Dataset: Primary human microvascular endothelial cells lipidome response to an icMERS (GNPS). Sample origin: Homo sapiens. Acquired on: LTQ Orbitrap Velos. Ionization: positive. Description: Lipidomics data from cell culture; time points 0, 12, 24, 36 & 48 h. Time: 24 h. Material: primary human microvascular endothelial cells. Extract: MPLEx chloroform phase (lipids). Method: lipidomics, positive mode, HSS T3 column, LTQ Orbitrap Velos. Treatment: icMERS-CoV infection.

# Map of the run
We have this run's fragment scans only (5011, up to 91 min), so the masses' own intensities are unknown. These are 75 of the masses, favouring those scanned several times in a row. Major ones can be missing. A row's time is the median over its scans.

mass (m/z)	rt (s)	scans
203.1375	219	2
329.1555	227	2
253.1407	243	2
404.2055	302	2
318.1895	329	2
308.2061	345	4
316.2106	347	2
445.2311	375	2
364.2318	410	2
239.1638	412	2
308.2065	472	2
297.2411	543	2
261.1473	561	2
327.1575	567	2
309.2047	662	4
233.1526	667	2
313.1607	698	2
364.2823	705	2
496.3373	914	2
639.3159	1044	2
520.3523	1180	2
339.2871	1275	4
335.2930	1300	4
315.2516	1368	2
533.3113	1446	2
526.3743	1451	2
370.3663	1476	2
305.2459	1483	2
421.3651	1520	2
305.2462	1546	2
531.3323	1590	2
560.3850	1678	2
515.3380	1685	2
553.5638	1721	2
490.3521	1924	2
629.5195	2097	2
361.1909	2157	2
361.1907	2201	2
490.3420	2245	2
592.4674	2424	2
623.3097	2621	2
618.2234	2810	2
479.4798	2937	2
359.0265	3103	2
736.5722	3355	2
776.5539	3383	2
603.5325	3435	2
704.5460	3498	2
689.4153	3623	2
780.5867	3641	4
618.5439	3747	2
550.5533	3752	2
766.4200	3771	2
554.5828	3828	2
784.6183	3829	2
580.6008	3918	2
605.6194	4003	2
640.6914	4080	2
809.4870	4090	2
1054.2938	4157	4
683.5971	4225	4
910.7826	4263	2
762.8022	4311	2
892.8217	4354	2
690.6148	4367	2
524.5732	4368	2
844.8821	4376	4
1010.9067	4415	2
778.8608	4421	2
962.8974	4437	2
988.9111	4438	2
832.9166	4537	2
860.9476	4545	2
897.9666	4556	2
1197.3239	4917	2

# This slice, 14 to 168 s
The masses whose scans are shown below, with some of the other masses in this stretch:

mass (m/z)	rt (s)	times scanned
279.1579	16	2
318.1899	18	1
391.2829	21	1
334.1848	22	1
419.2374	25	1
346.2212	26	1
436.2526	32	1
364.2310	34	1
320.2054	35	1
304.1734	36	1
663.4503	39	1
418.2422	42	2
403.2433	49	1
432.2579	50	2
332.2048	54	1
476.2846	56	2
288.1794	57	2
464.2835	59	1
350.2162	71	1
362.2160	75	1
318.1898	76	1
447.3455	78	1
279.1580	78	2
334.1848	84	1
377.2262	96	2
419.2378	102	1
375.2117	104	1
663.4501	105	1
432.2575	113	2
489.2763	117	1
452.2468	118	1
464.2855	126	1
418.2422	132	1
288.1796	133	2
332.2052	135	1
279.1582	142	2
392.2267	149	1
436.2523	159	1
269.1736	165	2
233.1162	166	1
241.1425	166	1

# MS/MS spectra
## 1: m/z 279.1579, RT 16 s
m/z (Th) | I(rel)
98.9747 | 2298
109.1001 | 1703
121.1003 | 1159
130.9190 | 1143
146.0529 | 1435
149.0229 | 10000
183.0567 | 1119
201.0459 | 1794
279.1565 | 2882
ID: Ion C16H23O4+, likely [M+H]+ of C16H22O4; structure open.
Peak assignments:
  109.1001 C8H13+
  121.1003 C9H13+
  149.0229 C8H5O3+
  279.1565 precursor
Candidates for C16H22O4 [M+H]+, with the chance of each:
  Dibutyl phthalate, CCCCOC(=O)c1ccccc1C(=O)OCCCC: 28%
  Octyl hydrogen phthalate, CCCCCCCCOC(=O)c1ccccc1C(=O)O: 7%
  Diisobutyl phthalate, CC(C)COC(=O)c1ccccc1C(=O)OCC(C)C: 6%
  MEHP, CCCCC(CC)COC(=O)c1ccccc1C(=O)O: 4%
  something else: 55%

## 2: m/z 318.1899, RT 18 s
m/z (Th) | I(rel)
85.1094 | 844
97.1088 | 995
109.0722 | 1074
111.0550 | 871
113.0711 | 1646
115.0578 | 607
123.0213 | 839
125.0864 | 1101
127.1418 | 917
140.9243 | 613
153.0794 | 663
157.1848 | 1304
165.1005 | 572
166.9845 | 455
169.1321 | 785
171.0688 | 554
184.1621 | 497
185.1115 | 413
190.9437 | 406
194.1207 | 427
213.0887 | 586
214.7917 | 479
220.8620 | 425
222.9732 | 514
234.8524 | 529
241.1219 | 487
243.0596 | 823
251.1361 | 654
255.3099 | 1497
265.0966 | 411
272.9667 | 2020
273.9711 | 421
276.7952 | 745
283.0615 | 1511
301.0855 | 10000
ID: By mass alone: 113.0711 C5H9N2O+, 111.0550 C5H7N2O+. No confident formula. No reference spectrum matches.

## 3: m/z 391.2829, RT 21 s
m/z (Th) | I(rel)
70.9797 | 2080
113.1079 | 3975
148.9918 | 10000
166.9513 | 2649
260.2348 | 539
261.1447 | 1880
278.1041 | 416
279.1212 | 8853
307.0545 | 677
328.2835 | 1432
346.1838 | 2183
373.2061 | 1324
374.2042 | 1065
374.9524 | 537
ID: Ion formula probably C24H39O4+. This scan alone may not settle the call. Much of the strong signal is not assigned to this ion.

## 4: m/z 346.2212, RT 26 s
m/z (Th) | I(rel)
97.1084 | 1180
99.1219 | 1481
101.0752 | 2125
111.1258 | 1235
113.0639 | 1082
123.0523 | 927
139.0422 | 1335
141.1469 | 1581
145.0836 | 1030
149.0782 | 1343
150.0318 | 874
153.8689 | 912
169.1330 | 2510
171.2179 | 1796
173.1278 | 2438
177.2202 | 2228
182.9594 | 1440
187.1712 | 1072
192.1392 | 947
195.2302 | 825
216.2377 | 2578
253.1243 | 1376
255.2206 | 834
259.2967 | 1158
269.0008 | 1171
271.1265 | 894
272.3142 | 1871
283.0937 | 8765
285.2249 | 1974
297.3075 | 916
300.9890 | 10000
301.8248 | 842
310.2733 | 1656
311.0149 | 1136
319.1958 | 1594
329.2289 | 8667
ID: By mass alone: 173.1278 C8H17N2O2+, 169.1330 C9H17N2O+. No confident formula. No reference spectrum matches.

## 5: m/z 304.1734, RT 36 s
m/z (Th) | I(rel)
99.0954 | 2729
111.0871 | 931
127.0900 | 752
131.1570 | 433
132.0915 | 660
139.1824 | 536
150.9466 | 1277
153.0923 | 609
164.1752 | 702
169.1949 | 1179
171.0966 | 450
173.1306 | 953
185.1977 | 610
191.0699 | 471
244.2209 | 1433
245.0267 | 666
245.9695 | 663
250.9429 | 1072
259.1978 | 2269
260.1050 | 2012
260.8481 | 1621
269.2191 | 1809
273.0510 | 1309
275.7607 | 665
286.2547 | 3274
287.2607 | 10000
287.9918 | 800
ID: Ion formula probably C14H26NO6+. This scan alone may not settle the call. Much of the strong signal is not assigned to this ion.

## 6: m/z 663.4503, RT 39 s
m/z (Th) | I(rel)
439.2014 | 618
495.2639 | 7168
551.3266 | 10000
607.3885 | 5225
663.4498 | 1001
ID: [M+H]+ of C42H63O4P; probably Tris(2,4-di-tert-butylphenyl)phosphate, CC(C)(C)c1ccc(OP(=O)(Oc2ccc(C(C)(C)C)cc2C(C)(C)C)Oc2ccc(C(C)(C)C)cc2C(C)(C)C)c(C(C)(C)C)c1 or a near isomer. Likely class: Organic phosphoric acids and derivatives.
Peak assignments:
  439.2014 C26H32O4P+
  495.2639 C30H40O4P+
  551.3266 C34H48O4P+
  607.3885 C38H56O4P+ loss of C4H8
  663.4498 precursor
Candidates for C42H63O4P [M+H]+, with the chance of each:
  Tris(2,4-di-tert-butylphenyl)phosphate, CC(C)(C)c1ccc(OP(=O)(Oc2ccc(C(C)(C)C)cc2C(C)(C)C)Oc2ccc(C(C)(C)C)cc2C(C)(C)C)c(C(C)(C)C)c1: 40%
  tris(3,5-ditert-butylphenyl) phosphate, CC(C)(C)c1cc(OP(=O)(Oc2cc(C(C)(C)C)cc(C(C)(C)C)c2)Oc2cc(C(C)(C)C)cc(C(C)(C)C)c2)cc(C(C)(C)C)c1: 4%
  something else: 56%

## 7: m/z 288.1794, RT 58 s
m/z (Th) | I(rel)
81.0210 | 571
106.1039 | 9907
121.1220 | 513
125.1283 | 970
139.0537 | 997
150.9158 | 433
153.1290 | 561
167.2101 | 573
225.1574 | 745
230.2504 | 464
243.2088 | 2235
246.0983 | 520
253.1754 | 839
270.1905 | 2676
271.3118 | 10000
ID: Ion formula probably C14H26NO5+. This scan alone may not settle the call. Much of the strong signal is not assigned to this ion.

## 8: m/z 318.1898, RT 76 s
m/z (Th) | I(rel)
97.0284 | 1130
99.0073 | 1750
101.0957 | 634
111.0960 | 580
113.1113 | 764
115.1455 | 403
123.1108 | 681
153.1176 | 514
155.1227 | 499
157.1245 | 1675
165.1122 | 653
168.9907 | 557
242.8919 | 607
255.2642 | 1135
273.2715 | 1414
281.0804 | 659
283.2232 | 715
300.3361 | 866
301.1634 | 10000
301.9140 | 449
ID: Ion formula probably C15H28NO6+.
Peak assignments:
  97.0284 C5H5O2+
  99.0073 C4H3O3+
  101.0957 C6H13O+
  165.1122 C7H17O4+
  301.1634 C15H25O6+ loss of NH3

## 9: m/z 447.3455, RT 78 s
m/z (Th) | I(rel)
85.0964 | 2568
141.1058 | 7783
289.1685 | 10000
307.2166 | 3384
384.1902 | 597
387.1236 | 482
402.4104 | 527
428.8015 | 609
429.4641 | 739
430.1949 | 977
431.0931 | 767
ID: Ion formula probably C28H47O4+. This scan alone may not settle the call. Much of the strong signal is not assigned to this ion.

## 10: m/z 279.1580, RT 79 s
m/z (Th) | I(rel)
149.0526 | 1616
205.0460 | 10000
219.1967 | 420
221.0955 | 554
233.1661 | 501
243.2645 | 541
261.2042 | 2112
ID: The ion is C16H23O4+. This scan alone may not settle the call. Much of the strong signal is not assigned to this ion.

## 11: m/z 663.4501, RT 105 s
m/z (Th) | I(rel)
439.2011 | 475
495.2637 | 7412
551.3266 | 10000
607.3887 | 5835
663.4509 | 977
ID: [M+H]+ of C42H63O4P; probably Tris(2,4-di-tert-butylphenyl)phosphate, CC(C)(C)c1ccc(OP(=O)(Oc2ccc(C(C)(C)C)cc2C(C)(C)C)Oc2ccc(C(C)(C)C)cc2C(C)(C)C)c(C(C)(C)C)c1 or a near isomer.
Peak assignments:
  439.2011 C26H32O4P+
  495.2637 C30H40O4P+
  551.3266 C34H48O4P+
  607.3887 C38H56O4P+ loss of C4H8
  663.4509 precursor
Candidates for C42H63O4P [M+H]+, with the chance of each:
  Tris(2,4-di-tert-butylphenyl)phosphate, CC(C)(C)c1ccc(OP(=O)(Oc2ccc(C(C)(C)C)cc2C(C)(C)C)Oc2ccc(C(C)(C)C)cc2C(C)(C)C)c(C(C)(C)C)c1: 40%
  tris(3,5-ditert-butylphenyl) phosphate, CC(C)(C)c1cc(OP(=O)(Oc2cc(C(C)(C)C)cc(C(C)(C)C)c2)Oc2cc(C(C)(C)C)cc(C(C)(C)C)c2)cc(C(C)(C)C)c1: 4%
  something else: 56%

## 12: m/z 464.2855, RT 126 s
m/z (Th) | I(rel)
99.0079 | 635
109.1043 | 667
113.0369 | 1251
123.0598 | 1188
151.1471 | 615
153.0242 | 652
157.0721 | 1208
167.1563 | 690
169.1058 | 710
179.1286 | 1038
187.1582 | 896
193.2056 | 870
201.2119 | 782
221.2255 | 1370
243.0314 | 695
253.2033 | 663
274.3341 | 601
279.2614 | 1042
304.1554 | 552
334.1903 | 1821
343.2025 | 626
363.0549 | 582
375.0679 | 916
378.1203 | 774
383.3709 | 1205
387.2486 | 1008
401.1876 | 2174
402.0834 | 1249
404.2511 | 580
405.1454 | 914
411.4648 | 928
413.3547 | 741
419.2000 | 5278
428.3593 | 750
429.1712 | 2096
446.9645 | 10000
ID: By mass alone: 151.1471 C11H19+, 99.0079 C4H3O3+. No confident formula. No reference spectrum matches.

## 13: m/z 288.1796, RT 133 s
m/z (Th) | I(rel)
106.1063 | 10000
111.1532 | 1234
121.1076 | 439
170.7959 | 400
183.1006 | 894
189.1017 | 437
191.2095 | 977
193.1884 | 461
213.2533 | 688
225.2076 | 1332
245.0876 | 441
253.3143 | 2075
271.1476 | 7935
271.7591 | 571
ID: Ion formula probably C14H26NO5+. This scan alone may not settle the call. Much of the strong signal is not assigned to this ion.

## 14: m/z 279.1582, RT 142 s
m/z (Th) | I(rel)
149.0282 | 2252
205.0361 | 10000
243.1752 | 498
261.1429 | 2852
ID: The ion is C16H23O4+. This scan alone may not settle the call. Much of the strong signal is not assigned to this ion.

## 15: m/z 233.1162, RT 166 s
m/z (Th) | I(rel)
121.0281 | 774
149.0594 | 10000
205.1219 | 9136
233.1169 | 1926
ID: [M+H-H2O]+ of C14H18O4; a weak lead is 5-(4-ethoxyphenyl)-3-methyl-5-oxopentanoic acid, CCOc1ccc(C(=O)CC(C)CC(=O)O)cc1 or something close to it. Likely class: Organooxygen compounds.
Peak assignments:
  121.0281 C7H5O2+
  149.0594 C9H9O2+ loss of C5H8O
  205.1219 C13H17O2+ loss of CO
  233.1169 precursor
Candidates for C14H18O4 [M+H-H2O]+, with the chance of each:
  5-(4-ethoxyphenyl)-3-methyl-5-oxopentanoic acid, CCOc1ccc(C(=O)CC(C)CC(=O)O)cc1: 30%
  something else: 70%

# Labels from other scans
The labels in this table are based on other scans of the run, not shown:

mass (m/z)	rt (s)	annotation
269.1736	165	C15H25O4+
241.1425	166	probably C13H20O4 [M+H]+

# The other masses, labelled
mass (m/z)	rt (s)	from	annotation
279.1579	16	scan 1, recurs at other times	probably C16H22O4 [M+H]+ (perhaps background, or a peak's tail)
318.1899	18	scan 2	unknown
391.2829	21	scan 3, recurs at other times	tentatively C24H39O4+ (the spectrum may be mixed) (perhaps background, or a peak's tail)
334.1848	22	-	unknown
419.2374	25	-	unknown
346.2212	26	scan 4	unknown
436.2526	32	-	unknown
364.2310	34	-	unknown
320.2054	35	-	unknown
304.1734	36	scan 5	tentatively C14H26NO6+ (the spectrum may be mixed)
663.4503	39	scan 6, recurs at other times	likely Tris(2,4-di-tert-butylphenyl)phosphate or an isomer, C42H63O4P [M+H]+, usually a lab contaminant (perhaps background, or a peak's tail)
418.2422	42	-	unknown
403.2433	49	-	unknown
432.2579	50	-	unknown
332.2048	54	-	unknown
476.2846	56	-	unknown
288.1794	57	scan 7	tentatively C14H26NO5+ (the spectrum may be mixed)
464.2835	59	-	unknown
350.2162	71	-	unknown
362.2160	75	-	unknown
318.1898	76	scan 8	tentatively C15H28NO6+
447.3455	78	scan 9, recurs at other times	tentatively C28H47O4+ (the spectrum may be mixed) (perhaps background, or a peak's tail)
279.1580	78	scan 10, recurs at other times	probably C16H23O4+ (the spectrum may be mixed) (perhaps background, or a peak's tail)
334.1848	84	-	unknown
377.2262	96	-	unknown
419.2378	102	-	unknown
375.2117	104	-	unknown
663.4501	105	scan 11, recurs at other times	likely Tris(2,4-di-tert-butylphenyl)phosphate or an isomer, C42H63O4P [M+H]+, usually a lab contaminant (perhaps background, or a peak's tail)
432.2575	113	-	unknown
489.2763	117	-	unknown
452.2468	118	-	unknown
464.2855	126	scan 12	unknown
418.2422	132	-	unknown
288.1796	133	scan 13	tentatively C14H26NO5+ (the spectrum may be mixed)
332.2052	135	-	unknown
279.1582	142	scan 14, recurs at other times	probably C16H23O4+ (the spectrum may be mixed) (perhaps background, or a peak's tail)
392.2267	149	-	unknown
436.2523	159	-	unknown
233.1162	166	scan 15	tentatively 5-(4-ethoxyphenyl)-3-methyl-5-oxopentanoic acid or an isomer, C14H18O4 [M+H-H2O]+